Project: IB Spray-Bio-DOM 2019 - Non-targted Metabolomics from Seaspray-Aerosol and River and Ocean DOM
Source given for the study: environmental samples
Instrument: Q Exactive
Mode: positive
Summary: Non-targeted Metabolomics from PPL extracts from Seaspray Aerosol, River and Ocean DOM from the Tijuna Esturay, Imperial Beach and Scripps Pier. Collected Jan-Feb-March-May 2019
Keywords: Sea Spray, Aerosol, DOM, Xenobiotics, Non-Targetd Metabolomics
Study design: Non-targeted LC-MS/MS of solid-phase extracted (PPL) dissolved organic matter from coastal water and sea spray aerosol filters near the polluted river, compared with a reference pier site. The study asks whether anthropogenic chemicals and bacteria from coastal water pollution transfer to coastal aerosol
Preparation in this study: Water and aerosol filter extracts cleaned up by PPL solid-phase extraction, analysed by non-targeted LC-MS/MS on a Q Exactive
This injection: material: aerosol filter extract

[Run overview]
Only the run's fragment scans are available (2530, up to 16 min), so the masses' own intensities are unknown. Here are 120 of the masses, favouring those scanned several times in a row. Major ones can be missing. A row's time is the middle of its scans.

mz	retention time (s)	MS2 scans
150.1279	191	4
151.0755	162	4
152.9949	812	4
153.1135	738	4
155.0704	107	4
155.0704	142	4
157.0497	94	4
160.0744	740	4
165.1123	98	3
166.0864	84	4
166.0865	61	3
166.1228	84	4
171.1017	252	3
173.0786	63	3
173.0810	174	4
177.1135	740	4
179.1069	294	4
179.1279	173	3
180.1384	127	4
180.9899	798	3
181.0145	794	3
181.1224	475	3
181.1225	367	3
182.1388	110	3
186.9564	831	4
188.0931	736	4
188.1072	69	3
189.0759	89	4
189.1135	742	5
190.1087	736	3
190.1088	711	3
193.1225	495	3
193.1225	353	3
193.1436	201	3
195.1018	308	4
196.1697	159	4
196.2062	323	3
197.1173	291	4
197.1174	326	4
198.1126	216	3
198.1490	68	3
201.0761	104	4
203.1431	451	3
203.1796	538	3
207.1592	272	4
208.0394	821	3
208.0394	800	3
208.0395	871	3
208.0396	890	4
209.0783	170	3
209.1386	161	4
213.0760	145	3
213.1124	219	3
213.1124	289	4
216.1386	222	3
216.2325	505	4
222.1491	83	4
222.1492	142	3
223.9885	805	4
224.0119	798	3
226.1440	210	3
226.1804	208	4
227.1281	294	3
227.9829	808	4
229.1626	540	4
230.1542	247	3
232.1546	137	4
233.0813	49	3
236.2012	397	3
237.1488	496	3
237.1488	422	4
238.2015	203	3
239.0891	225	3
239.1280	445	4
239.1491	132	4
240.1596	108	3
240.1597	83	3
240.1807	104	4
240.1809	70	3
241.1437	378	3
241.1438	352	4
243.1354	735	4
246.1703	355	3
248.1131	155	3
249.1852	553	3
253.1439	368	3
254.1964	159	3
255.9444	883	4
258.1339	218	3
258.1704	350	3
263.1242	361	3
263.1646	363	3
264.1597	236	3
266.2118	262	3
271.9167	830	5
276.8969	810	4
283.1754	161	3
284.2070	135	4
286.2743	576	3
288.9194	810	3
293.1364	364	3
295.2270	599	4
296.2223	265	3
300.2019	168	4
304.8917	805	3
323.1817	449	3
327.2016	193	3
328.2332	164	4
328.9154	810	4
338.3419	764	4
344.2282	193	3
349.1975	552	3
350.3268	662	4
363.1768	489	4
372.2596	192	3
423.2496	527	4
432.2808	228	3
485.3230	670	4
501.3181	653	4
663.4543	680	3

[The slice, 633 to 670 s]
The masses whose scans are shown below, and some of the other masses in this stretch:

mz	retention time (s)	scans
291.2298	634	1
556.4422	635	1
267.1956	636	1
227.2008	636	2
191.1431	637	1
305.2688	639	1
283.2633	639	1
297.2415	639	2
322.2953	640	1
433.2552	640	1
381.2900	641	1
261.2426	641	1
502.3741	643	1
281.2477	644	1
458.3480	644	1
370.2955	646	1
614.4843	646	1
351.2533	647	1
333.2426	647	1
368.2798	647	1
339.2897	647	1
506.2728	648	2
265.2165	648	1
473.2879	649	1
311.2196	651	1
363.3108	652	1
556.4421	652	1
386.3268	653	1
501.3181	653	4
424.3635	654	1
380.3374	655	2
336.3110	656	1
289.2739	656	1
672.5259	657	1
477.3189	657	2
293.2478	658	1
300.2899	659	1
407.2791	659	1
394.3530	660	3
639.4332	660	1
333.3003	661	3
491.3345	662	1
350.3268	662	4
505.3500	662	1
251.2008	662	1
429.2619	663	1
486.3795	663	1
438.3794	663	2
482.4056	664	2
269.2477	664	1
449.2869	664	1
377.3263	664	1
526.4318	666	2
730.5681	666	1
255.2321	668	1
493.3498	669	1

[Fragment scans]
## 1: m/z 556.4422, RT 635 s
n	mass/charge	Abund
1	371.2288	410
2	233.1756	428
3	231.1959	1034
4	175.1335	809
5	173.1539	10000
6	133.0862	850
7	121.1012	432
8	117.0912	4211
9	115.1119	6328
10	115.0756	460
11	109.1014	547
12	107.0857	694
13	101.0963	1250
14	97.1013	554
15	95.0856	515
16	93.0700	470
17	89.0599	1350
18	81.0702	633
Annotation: Likely formula C28H58O9 ([M+NH4]+, ion C28H62NO9+). Class: Organooxygen compounds.
Assigned peaks: 81.0702 C6H9+ | 89.0599 C4H9O2+ | 93.0700 C7H9+ | 95.0856 C7H11+ | 97.1013 C7H13+ | 101.0963 C6H13O+ | 107.0857 C8H11+ | 109.1014 C8H13+ | 115.0756 C6H11O2+ | 115.1119 C7H15O+ | 117.0912 C6H13O2+ | 173.1539 C10H21O2+ | 175.1335 C9H19O3+ | 231.1959 C13H27O3+ | 233.1756 C12H25O4+ | 371.2288 C16H35O9+

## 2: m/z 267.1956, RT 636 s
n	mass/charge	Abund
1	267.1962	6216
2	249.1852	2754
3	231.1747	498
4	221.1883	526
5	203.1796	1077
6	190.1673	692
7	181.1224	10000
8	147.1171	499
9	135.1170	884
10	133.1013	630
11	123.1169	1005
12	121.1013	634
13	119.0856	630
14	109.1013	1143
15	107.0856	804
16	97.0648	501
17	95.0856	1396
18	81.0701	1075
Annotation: Composition C16H27O3+; not identified further.
Assigned peaks: 81.0701 C6H9+ | 95.0856 C7H11+ | 97.0648 C6H9O+ | 107.0856 C8H11+ | 109.1013 C8H13+ | 119.0856 C9H11+ | 123.1169 C9H15+ | 135.1170 C10H15+ | 147.1171 C11H15+ | 181.1224 C11H17O2+ (loss of C5H10O) | 203.1796 C15H23+ (loss of CH2O2 + H2O) | 231.1747 C16H23O+ (loss of 2 H2O) | 249.1852 C16H25O2+ (loss of H2O) | 267.1962 precursor

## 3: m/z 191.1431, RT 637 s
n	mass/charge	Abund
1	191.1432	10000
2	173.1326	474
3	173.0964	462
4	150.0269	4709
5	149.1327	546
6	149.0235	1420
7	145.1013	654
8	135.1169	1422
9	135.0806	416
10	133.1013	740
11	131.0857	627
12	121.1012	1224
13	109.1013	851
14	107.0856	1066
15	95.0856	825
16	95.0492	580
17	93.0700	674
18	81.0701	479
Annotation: Composition C13H19O+; not identified further.
Assigned peaks: 81.0701 C6H9+ | 93.0700 C7H9+ (loss of C6H10O) | 95.0492 C6H7O+ (loss of C7H12) | 95.0856 C7H11+ (loss of C6H8O) | 107.0856 C8H11+ (loss of C5H8O) | 109.1013 C8H13+ (loss of C5H6O) | 131.0857 C10H11+ (loss of C3H8O) | 135.0806 C9H11O+ (loss of C4H8) | 135.1169 C10H15+ (loss of C3H4O) | 145.1013 C11H13+ (loss of C2H6O) | 149.1327 C11H17+ (loss of C2H2O) | 173.1326 C13H17+ (loss of H2O) | 191.1432 precursor

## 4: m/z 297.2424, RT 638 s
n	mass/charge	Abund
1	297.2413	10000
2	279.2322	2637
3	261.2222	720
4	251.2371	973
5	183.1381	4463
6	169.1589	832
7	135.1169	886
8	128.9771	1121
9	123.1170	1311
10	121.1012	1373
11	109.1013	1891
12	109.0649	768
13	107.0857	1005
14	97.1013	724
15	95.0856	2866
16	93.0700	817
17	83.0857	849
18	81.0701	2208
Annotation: Composition C18H33O3+; not identified further.
Assigned peaks: 81.0701 C6H9+ | 83.0857 C6H11+ | 93.0700 C7H9+ | 95.0856 C7H11+ | 97.1013 C7H13+ | 107.0857 C8H11+ | 109.0649 C7H9O+ | 109.1013 C8H13+ | 123.1170 C9H15+ | 135.1169 C10H15+ | 169.1589 C11H21O+ | 183.1381 C11H19O2+ | 251.2371 C17H31O+ (loss of CH2O2) | 261.2222 C18H29O+ (loss of 2 H2O) | 279.2322 C18H31O2+ (loss of H2O) | 297.2413 precursor

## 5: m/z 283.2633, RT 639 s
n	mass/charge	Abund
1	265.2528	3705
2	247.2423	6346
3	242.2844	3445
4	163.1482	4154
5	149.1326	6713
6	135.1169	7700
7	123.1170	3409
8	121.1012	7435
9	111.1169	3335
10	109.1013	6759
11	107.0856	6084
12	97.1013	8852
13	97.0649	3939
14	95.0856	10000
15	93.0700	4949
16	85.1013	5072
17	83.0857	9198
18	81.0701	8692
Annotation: Level 3: C18H34O2 | [M+H]+ | FA 18:1 or isomer. (fatty acid).
Assigned peaks: 81.0701 C6H9+ | 83.0857 C6H11+ | 85.1013 C6H13+ | 93.0700 C7H9+ | 95.0856 C7H11+ | 97.0649 C6H9O+ | 97.1013 C7H13+ | 107.0856 C8H11+ | 109.1013 C8H13+ | 111.1169 C8H15+ | 123.1170 C9H15+ | 135.1169 C10H15+ | 149.1326 C11H17+ | 247.2423 C18H31+ (loss of 2 H2O) | 265.2528 C18H33O+ (loss of H2O)

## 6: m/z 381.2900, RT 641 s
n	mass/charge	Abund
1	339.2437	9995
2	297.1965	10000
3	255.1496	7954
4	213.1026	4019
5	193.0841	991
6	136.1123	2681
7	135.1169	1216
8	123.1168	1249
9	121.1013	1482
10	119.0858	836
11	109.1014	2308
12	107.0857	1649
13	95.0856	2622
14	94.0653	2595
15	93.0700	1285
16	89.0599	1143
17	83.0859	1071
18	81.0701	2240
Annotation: Tentatively 1,3-bis[2,6-di(propan-2-yl)phenyl]urea, CC(C)c1cccc(C(C)C)c1NC(=O)Nc1c(C(C)C)cccc1C(C)C (C25H36N2O, [M+H]+).
Chance of each structure for C25H36N2O [M+H]+: 1,3-bis[2,6-di(propan-2-yl)phenyl]urea, CC(C)c1cccc(C(C)C)c1NC(=O)Nc1c(C(C)C)cccc1C(C)C (0.56) | not listed (0.44)
Assigned peaks: 81.0701 C6H9+ | 83.0859 C6H11+ | 93.0700 C7H9+ | 94.0653 C6H8N+ | 95.0856 C7H11+ | 107.0857 C8H11+ | 109.1014 C8H13+ | 119.0858 C9H11+ | 123.1168 C9H15+ | 135.1169 C10H15+ | 136.1123 C9H14N+ | 213.1026 C13H13N2O+ | 255.1496 C16H19N2O+ | 297.1965 C19H25N2O+ (loss of C6H12) | 339.2437 C22H31N2O+ (loss of C3H6)

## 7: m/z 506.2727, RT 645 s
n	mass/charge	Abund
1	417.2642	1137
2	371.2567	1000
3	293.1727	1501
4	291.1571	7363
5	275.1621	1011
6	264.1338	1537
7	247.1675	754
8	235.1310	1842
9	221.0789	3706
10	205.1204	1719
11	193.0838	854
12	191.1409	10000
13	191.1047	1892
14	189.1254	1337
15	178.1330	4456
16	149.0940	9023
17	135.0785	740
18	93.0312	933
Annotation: Formula candidates: C25H41NNaO8+, score 0.25.

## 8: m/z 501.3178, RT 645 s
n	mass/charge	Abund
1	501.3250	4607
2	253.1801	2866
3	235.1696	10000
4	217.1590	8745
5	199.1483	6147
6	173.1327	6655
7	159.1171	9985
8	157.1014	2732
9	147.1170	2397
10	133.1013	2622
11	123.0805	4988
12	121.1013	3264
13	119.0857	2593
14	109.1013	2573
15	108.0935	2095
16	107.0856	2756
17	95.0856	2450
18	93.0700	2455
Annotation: Ion formula probably C28H46NaO6+. Another ion of the same compound would help confirm this.
Assigned peaks: 93.0700 C7H9+ | 95.0856 C7H11+ | 107.0856 C8H11+ | 109.1013 C8H13+ | 119.0857 C9H11+ | 147.1170 C11H15+ | 157.1014 C12H13+ | 159.1171 C12H15+ | 173.1327 C13H17+ | 199.1483 C15H19+ | 217.1590 C15H21O+ | 235.1696 C15H23O2+ | 253.1801 C15H25O3+ | 501.3250 precursor

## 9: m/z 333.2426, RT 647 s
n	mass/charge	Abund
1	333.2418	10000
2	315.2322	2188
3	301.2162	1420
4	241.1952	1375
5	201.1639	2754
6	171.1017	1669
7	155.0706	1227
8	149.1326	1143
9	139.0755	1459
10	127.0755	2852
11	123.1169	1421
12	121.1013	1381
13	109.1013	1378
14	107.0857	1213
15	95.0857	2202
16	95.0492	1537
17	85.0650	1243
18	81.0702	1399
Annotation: Composition C21H33O3+; not identified further. Class: Prenol lipids.
Assigned peaks: 81.0702 C6H9+ | 85.0650 C5H9O+ | 95.0492 C6H7O+ | 95.0857 C7H11+ | 107.0857 C8H11+ | 109.1013 C8H13+ | 123.1169 C9H15+ | 127.0755 C7H11O2+ | 139.0755 C8H11O2+ | 149.1326 C11H17+ | 155.0706 C8H11O3+ | 171.1017 C9H15O3+ | 201.1639 C15H21+ | 241.1952 C18H25+ (loss of C3H8O3) | 301.2162 C20H29O2+ (loss of CH4O) | 315.2322 C21H31O2+ (loss of H2O) | 333.2418 precursor

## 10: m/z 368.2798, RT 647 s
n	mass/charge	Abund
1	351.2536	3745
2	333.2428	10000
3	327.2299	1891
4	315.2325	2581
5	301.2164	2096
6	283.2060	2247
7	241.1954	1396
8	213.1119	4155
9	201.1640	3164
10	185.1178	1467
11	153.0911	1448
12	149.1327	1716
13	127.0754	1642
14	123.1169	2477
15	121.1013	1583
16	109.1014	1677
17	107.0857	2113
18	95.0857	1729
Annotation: Likely formula C21H34O4 ([M+NH4]+, ion C21H38NO4+).
Assigned peaks: 95.0857 C7H11+ | 107.0857 C8H11+ | 109.1014 C8H13+ | 123.1169 C9H15+ | 127.0754 C7H11O2+ | 149.1327 C11H17+ | 153.0911 C9H13O2+ | 185.1178 C10H17O3+ | 201.1640 C15H21+ | 213.1119 C11H17O4+ | 241.1954 C18H25+ | 283.2060 C20H27O+ | 301.2164 C20H29O2+ | 315.2325 C21H31O2+ (loss of 2 H2O + NH3) | 333.2428 C21H33O3+ (loss of H2O + NH3) | 351.2536 C21H35O4+ (loss of NH3)

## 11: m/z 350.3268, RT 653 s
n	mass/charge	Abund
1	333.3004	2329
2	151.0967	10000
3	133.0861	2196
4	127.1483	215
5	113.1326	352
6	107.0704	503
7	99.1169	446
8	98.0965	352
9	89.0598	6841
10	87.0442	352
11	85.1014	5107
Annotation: [M+NH4]+ of C19H40O4; a weak lead is 2-[2-(2-tridecoxyethoxy)ethoxy]ethanol, CCCCCCCCCCCCCOCCOCCOCCO or something close to it.
Assigned peaks: 85.1014 C6H13+ | 99.1169 C7H15+ | 107.0704 C4H11O3+ | 151.0967 C6H15O4+ | 333.3004 C19H41O4+ (loss of NH3)

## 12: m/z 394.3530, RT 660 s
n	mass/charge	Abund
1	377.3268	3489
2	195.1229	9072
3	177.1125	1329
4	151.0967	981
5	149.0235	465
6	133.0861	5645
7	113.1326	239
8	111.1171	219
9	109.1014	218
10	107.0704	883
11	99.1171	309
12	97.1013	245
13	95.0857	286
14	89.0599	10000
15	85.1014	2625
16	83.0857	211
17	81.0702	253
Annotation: Likely formula C21H44O5 ([M+NH4]+, ion C21H48NO5+). Class: Organooxygen compounds.
Chance of each structure for C21H44O5 [M+NH4]+: 2-[2-[2-(2-tridecoxyethoxy)ethoxy]ethoxy]ethanol, CCCCCCCCCCCCCOCCOCCOCCOCCO (0.13) | 2-[2-[2-(2-tridecan-7-yloxyethoxy)ethoxy]ethoxy]ethanol, CCCCCCC(CCCCCC)OCCOCCOCCOCCO (0.06) | CCCCCCCCCCCC(C)OCCOCCOCCOCCO (in silico) (0.04) | not listed (0.77)
Assigned peaks: 85.1014 C6H13+ | 107.0704 C4H11O3+ | 151.0967 C6H15O4+ | 195.1229 C8H19O5+ | 377.3268 C21H45O5+ (loss of NH3)

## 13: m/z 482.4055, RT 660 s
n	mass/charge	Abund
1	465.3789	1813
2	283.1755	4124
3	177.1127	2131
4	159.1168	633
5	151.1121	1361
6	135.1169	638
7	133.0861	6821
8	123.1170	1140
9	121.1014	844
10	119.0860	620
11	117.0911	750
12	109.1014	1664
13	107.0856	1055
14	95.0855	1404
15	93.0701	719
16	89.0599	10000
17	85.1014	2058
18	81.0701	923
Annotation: Likely formula C25H52O7 ([M+NH4]+, ion C25H56NO7+).
Chance of each structure for C25H52O7 [M+NH4]+: CCCCCCCCCCCCCOCCOCCOCCOCCOCCOCCO (0.13) | CCCCCCCCCCCC(C)OCCOCCOCCOCCOCCOCCO (in silico) (0.07) | not listed (0.80)
Assigned peaks: 81.0701 C6H9+ | 85.1014 C6H13+ | 93.0701 C7H9+ | 95.0855 C7H11+ | 107.0856 C8H11+ | 109.1014 C8H13+ | 117.0911 C6H13O2+ | 119.0860 C9H11+ | 123.1170 C9H15+ | 135.1169 C10H15+ | 151.1121 C10H15O+ | 159.1168 C12H15+ | 283.1755 C12H27O7+ | 465.3789 C25H53O7+ (loss of NH3)

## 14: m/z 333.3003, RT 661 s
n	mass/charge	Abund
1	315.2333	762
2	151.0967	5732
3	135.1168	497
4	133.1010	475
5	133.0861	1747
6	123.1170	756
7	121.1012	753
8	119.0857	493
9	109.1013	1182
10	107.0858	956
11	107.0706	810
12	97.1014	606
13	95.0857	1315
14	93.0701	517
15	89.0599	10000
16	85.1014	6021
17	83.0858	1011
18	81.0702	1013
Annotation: Elutes with scan 11, and the two masses fit one molecule, C19H40O4, as [M+NH4]+ there and [M+H]+ here. The ion is then C19H41O4+.
Chance of each structure for C19H40O4 [M+H]+: 2-[2-(2-tridecoxyethoxy)ethoxy]ethanol, CCCCCCCCCCCCCOCCOCCOCCO (0.51) | not listed (0.49)
Assigned peaks: 81.0702 C6H9+ | 83.0858 C6H11+ | 85.1014 C6H13+ | 93.0701 C7H9+ | 95.0857 C7H11+ | 97.1014 C7H13+ | 107.0706 C4H11O3+ | 107.0858 C8H11+ | 109.1013 C8H13+ | 119.0857 C9H11+ | 123.1170 C9H15+ | 135.1168 C10H15+ | 151.0967 C6H15O4+

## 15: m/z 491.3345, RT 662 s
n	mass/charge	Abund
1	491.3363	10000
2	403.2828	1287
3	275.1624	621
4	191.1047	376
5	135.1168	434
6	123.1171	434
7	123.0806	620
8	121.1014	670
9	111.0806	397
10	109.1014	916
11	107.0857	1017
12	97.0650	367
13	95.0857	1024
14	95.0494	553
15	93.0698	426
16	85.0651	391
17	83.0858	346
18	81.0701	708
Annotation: Likely formula C27H48O6 ([M+Na]+, ion C27H48NaO6+). Another ion of the same compound would help confirm this.
Assigned peaks: 81.0701 C6H9+ | 83.0858 C6H11+ | 85.0651 C5H9O+ | 93.0698 C7H9+ | 95.0494 C6H7O+ | 95.0857 C7H11+ | 97.0650 C6H9O+ | 107.0857 C8H11+ | 109.1014 C8H13+ | 111.0806 C7H11O+ | 123.1171 C9H15+ | 135.1168 C10H15+ | 191.1047 C10H16NaO2+ | 275.1624 C15H24NaO3+ | 403.2828 C23H40NaO4+ (loss of C4H8O2) | 491.3363 precursor

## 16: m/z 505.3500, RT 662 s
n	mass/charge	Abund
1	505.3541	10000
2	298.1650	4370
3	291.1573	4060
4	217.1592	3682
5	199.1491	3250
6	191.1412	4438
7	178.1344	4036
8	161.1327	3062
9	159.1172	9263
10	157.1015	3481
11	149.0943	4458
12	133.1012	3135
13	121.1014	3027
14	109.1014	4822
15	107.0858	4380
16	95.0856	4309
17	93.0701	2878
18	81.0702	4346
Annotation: By mass alone: 161.1327 C12H17+, 159.1172 C12H15+, 157.1015 C12H13+, 109.1014 C8H13+, 107.0858 C8H11+, 95.0856 C7H11+, 93.0701 C7H9+, 81.0702 C6H9+.

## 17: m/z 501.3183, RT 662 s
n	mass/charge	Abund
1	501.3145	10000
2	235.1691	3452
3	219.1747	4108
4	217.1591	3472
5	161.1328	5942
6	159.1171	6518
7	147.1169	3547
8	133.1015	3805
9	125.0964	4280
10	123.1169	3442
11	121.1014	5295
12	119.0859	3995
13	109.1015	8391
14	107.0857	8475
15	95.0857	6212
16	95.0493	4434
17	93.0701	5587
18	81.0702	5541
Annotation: Best formula C28H46O6 as [M+Na]+; not identified further.
Assigned peaks: 81.0702 C6H9+ | 93.0701 C7H9+ | 95.0493 C6H7O+ | 95.0857 C7H11+ | 107.0857 C8H11+ | 109.1015 C8H13+ | 119.0859 C9H11+ | 123.1169 C9H15+ | 125.0964 C8H13O+ | 147.1169 C11H15+ | 159.1171 C12H15+ | 161.1328 C12H17+ | 217.1591 C15H21O+ | 219.1747 C15H23O+ | 235.1691 C15H23O2+ | 501.3145 precursor

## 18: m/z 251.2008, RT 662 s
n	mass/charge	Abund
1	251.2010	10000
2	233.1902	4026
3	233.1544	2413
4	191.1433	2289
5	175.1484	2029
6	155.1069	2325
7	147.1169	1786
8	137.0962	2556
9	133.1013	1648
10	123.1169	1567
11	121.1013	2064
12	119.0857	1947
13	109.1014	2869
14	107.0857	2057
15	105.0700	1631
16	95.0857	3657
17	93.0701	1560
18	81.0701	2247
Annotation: Composition C16H27O2+; not identified further.
Assigned peaks: 81.0701 C6H9+ | 93.0701 C7H9+ | 95.0857 C7H11+ | 105.0700 C8H9+ | 107.0857 C8H11+ | 109.1014 C8H13+ | 119.0857 C9H11+ | 123.1169 C9H15+ | 137.0962 C9H13O+ | 147.1169 C11H15+ | 155.1069 C9H15O2+ (loss of C7H12) | 175.1484 C13H19+ (loss of C3H8O2) | 191.1433 C13H19O+ (loss of C3H8O) | 233.1902 C16H25O+ (loss of H2O) | 251.2010 precursor

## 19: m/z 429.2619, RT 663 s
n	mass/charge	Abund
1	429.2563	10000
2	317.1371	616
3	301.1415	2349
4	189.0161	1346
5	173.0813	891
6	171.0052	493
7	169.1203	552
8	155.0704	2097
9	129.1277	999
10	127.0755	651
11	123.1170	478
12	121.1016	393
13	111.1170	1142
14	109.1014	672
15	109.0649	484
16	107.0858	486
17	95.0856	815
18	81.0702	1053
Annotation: By mass alone: 173.0813 C8H13O4+, 155.0704 C8H11O3+, 129.1277 C8H17O+, 127.0755 C7H11O2+, 123.1170 C9H15+, 111.1170 C8H15+, 109.1014 C8H13+, 109.0649 C7H9O+, 107.0858 C8H11+, 95.0856 C7H11+, 81.0702 C6H9+. Formula candidates: C19H42O8P+, score 0.23; C24H38NaO5+, score 0.15.

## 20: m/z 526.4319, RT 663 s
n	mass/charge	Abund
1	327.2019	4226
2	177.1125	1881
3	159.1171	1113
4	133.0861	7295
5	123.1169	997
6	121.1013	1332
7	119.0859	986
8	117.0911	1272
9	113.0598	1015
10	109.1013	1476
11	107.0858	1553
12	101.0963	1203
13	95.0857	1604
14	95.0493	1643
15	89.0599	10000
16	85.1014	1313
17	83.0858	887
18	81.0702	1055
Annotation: Likely formula C27H56O8 ([M+NH4]+, ion C27H60NO8+). Class: Organooxygen compounds. A better scan would help confirm this.
Chance of each structure for C27H56O8 [M+NH4]+: CCCCCCCCCCCCCOCCOCCOCCOCCOCCOCCOCCO (0.11) | CC(C)CCCCCCCCCCOCCOCCOCCOCCOCCOCCOCCO (0.05) | not listed (0.84)
Assigned peaks: 81.0702 C6H9+ | 83.0858 C6H11+ | 85.1014 C6H13+ | 95.0493 C6H7O+ | 95.0857 C7H11+ | 101.0963 C6H13O+ | 107.0858 C8H11+ | 109.1013 C8H13+ | 113.0598 C6H9O2+ | 117.0911 C6H13O2+ | 119.0859 C9H11+ | 123.1169 C9H15+ | 159.1171 C12H15+ | 327.2019 C14H31O8+

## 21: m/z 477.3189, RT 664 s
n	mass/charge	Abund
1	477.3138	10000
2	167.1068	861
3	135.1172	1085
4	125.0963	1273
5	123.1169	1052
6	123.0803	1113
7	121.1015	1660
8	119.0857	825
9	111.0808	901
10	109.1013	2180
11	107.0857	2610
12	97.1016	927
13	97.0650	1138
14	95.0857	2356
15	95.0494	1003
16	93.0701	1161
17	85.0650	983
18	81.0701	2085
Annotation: By mass alone: 167.1068 C10H15O2+, 135.1172 C10H15+, 125.0963 C8H13O+, 123.1169 C9H15+, 119.0857 C9H11+, 111.0808 C7H11O+, 109.1013 C8H13+, 107.0857 C8H11+, 97.1016 C7H13+, 97.0650 C6H9O+, 95.0857 C7H11+, 95.0494 C6H7O+, 93.0701 C7H9+, 85.0650 C5H9O+, 81.0701 C6H9+.

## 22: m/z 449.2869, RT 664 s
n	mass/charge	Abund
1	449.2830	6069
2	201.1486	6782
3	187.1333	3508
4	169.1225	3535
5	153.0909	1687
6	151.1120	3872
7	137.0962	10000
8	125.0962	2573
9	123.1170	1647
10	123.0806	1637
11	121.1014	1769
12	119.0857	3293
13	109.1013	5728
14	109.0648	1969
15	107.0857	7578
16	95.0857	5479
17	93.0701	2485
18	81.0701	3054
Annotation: By mass alone: 169.1225 C10H17O2+, 151.1120 C10H15O+, 137.0962 C9H13O+, 125.0962 C8H13O+, 123.1170 C9H15+, 119.0857 C9H11+, 109.1013 C8H13+, 109.0648 C7H9O+, 107.0857 C8H11+, 95.0857 C7H11+, 93.0701 C7H9+, 81.0701 C6H9+. Formula candidates: C21H41N2O8+, score 0.18.

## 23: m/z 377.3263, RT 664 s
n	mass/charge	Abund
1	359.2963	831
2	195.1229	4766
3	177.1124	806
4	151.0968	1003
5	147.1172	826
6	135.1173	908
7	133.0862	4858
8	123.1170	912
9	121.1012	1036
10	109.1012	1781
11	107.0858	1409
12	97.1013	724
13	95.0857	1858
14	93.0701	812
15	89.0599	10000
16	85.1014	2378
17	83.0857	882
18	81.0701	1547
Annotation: Elutes with scan 12, and the two masses fit one molecule, C21H44O5, as [M+NH4]+ there and [M+H]+ here. [M+H]+ of C21H44O5; a weak lead is 2-[2-[2-(2-tridecoxyethoxy)ethoxy]ethoxy]ethanol, CCCCCCCCCCCCCOCCOCCOCCOCCO or something close to it. Class: Organooxygen compounds.
Assigned peaks: 81.0701 C6H9+ | 83.0857 C6H11+ | 85.1014 C6H13+ | 93.0701 C7H9+ | 95.0857 C7H11+ | 97.1013 C7H13+ | 107.0858 C8H11+ | 109.1012 C8H13+ | 123.1170 C9H15+ | 135.1173 C10H15+ | 147.1172 C11H15+ | 151.0968 C6H15O4+ | 195.1229 C8H19O5+

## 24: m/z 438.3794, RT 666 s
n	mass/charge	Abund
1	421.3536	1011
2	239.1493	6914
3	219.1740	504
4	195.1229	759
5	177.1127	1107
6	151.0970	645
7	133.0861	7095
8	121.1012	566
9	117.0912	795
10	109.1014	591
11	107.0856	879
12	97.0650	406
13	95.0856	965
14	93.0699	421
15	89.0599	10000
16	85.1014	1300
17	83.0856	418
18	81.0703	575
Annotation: Likely formula C23H48O6 ([M+NH4]+, ion C23H52NO6+). Class: Organooxygen compounds.
Assigned peaks: 81.0703 C6H9+ | 83.0856 C6H11+ | 85.1014 C6H13+ | 93.0699 C7H9+ | 95.0856 C7H11+ | 97.0650 C6H9O+ | 107.0856 C8H11+ | 109.1014 C8H13+ | 117.0912 C6H13O2+ | 151.0970 C6H15O4+ | 195.1229 C8H19O5+ | 219.1740 C15H23O+ | 239.1493 C10H23O6+ | 421.3536 C23H49O6+ (loss of NH3)

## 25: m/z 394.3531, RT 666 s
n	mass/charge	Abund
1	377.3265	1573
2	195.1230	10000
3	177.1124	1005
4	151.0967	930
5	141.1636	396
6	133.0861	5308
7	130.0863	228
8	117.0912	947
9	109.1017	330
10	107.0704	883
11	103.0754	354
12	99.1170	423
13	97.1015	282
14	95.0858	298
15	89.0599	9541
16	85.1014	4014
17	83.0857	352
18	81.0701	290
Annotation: Appears at about the same time as scan 23, and together they fit one molecule, C21H44O5, as [M+H]+ there and [M+NH4]+ here. So this ion is probably C21H48NO5+.
Chance of each structure for C21H44O5 [M+NH4]+: 2-[2-[2-(2-tridecoxyethoxy)ethoxy]ethoxy]ethanol, CCCCCCCCCCCCCOCCOCCOCCOCCO (0.13) | 2-[2-[2-(2-tridecan-7-yloxyethoxy)ethoxy]ethoxy]ethanol, CCCCCCC(CCCCCC)OCCOCCOCCOCCO (0.06) | CCCCCCCCCCCC(C)OCCOCCOCCOCCO (in silico) (0.04) | not listed (0.77)
Assigned peaks: 85.1014 C6H13+ | 99.1170 C7H15+ | 107.0704 C4H11O3+ | 117.0912 C6H13O2+ | 151.0967 C6H15O4+ | 195.1230 C8H19O5+ | 377.3265 C21H45O5+ (loss of NH3)

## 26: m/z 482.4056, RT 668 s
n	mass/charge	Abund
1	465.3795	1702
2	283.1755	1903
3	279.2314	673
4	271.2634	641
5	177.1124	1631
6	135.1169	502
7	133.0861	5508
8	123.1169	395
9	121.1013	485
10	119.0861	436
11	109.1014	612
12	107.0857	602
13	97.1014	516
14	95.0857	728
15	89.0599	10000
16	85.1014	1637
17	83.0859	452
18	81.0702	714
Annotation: Likely formula C25H52O7 ([M+NH4]+, ion C25H56NO7+). Class: Organooxygen compounds.
Assigned peaks: 81.0702 C6H9+ | 83.0859 C6H11+ | 85.1014 C6H13+ | 95.0857 C7H11+ | 97.1014 C7H13+ | 107.0857 C8H11+ | 109.1014 C8H13+ | 119.0861 C9H11+ | 135.1169 C10H15+ | 283.1755 C12H27O7+ | 465.3795 C25H53O7+ (loss of NH3)

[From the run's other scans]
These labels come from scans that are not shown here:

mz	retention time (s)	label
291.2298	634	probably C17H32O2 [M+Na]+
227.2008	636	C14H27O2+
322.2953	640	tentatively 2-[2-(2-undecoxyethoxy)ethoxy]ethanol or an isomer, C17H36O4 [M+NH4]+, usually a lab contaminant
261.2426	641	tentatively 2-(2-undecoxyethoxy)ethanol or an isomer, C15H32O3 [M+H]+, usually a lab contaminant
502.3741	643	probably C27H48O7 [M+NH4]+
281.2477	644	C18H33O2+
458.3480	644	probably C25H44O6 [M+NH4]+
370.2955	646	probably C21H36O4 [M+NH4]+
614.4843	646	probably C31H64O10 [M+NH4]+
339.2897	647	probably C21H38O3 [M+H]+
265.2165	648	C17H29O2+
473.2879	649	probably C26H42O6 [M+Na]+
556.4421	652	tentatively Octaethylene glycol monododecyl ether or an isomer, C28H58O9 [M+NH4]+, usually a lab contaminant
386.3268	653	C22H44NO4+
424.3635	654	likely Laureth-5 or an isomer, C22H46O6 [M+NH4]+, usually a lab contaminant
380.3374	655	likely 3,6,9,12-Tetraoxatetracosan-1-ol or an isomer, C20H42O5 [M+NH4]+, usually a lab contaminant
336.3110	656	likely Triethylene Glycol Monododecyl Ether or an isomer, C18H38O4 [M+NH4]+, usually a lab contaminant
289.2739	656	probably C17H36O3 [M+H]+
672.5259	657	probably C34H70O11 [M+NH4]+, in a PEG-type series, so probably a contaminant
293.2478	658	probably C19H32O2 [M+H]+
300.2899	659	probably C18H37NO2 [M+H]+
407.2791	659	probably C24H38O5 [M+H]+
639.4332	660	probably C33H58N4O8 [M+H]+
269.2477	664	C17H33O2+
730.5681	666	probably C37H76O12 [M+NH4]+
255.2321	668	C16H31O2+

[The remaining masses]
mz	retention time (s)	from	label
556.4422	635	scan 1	probably C28H58O9 [M+NH4]+
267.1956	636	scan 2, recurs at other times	C16H27O3+ (perhaps background, or a peak's tail)
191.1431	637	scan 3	C13H19O+
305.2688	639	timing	probably [M+H]+ of the molecule that gives 322.2953 (tentatively 2-[2-(2-undecoxyethoxy)ethoxy]ethanol or an isomer), usually a lab contaminant
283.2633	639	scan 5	tentatively FA 18:1 or an isomer, C18H34O2 [M+H]+
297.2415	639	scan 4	C18H33O3+
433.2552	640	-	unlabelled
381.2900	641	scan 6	tentatively 1,3-bis[2,6-di(propan-2-yl)phenyl]urea, C25H36N2O [M+H]+, usually a lab contaminant
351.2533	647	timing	probably [M+H]+ of the molecule that gives 368.2798 (C21H34O4)
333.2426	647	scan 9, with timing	probably [M+H-H2O]+ of the molecule that gives 368.2798 (C21H34O4)
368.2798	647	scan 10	probably C21H34O4 [M+NH4]+
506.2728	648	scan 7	unlabelled
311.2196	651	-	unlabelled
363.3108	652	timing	probably [M+H]+ of the molecule that gives 380.3374 (likely 3,6,9,12-Tetraoxatetracosan-1-ol or an isomer), usually a lab contaminant
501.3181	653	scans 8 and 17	probably C28H46O6 [M+Na]+
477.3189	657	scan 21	unlabelled
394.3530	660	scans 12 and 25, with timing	probably [M+NH4]+ of the molecule that gives 377.3263 (C21H44O5), usually a lab contaminant
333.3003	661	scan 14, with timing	probably [M+H]+ of the molecule that gives 350.3268 (tentatively 2-[2-(2-tridecoxyethoxy)ethoxy]ethanol or an isomer), usually a lab contaminant
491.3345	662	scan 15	probably C27H48O6 [M+Na]+
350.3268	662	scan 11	tentatively 2-[2-(2-tridecoxyethoxy)ethoxy]ethanol or an isomer, C19H40O4 [M+NH4]+, usually a lab contaminant
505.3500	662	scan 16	unlabelled
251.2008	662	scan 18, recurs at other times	C16H27O2+ (perhaps background, or a peak's tail)
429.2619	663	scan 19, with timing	probably [M+Na]+ of the molecule that gives 407.2791 (C24H38O5)
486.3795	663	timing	probably [M+NH4]+ of the molecule that gives 491.3345 (C27H48O6)
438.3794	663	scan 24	probably C23H48O6 [M+NH4]+, in a PEG-type series, so probably a contaminant
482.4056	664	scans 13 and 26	probably C25H52O7 [M+NH4]+, in a PEG-type series, so probably a contaminant
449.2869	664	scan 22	unlabelled
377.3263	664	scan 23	tentatively 2-[2-[2-(2-tridecoxyethoxy)ethoxy]ethoxy]ethanol or an isomer, C21H44O5 [M+H]+, usually a lab contaminant
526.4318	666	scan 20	probably C27H56O8 [M+NH4]+, in a PEG-type series, so probably a contaminant
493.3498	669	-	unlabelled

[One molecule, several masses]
- At 640 s, 2 masses probably come from one molecule, tentatively 2-[2-(2-undecoxyethoxy)ethoxy]ethanol or an isomer (C17H36O4), usually a lab contaminant: 322.2953 [M+NH4]+ and 305.2688 [M+H]+.
- At 647 s, 3 masses probably come from one molecule, C21H34O4: 368.2798 [M+NH4]+, 351.2533 [M+H]+ and 333.2426 [M+H-H2O]+.
- At 655 s, 2 masses probably come from one molecule, likely 3,6,9,12-Tetraoxatetracosan-1-ol or an isomer (C20H42O5), usually a lab contaminant: 380.3374 [M+NH4]+ and 363.3108 [M+H]+.
- At 659 s, 2 masses probably come from one molecule, C24H38O5: 407.2791 [M+H]+ and 429.2619 [M+Na]+.
- At 662 s, 2 masses probably come from one molecule, C27H48O6: 491.3345 [M+Na]+ and 486.3795 [M+NH4]+.
- At 662 s, 2 masses probably come from one molecule, tentatively 2-[2-(2-tridecoxyethoxy)ethoxy]ethanol or an isomer (C19H40O4), usually a lab contaminant: 350.3268 [M+NH4]+ and 333.3003 [M+H]+.
- At 664 s, 2 masses probably come from one molecule, tentatively 2-[2-[2-(2-tridecoxyethoxy)ethoxy]ethoxy]ethanol or an isomer (C21H44O5), usually a lab contaminant: 377.3263 [M+H]+ and 394.3530 [M+NH4]+.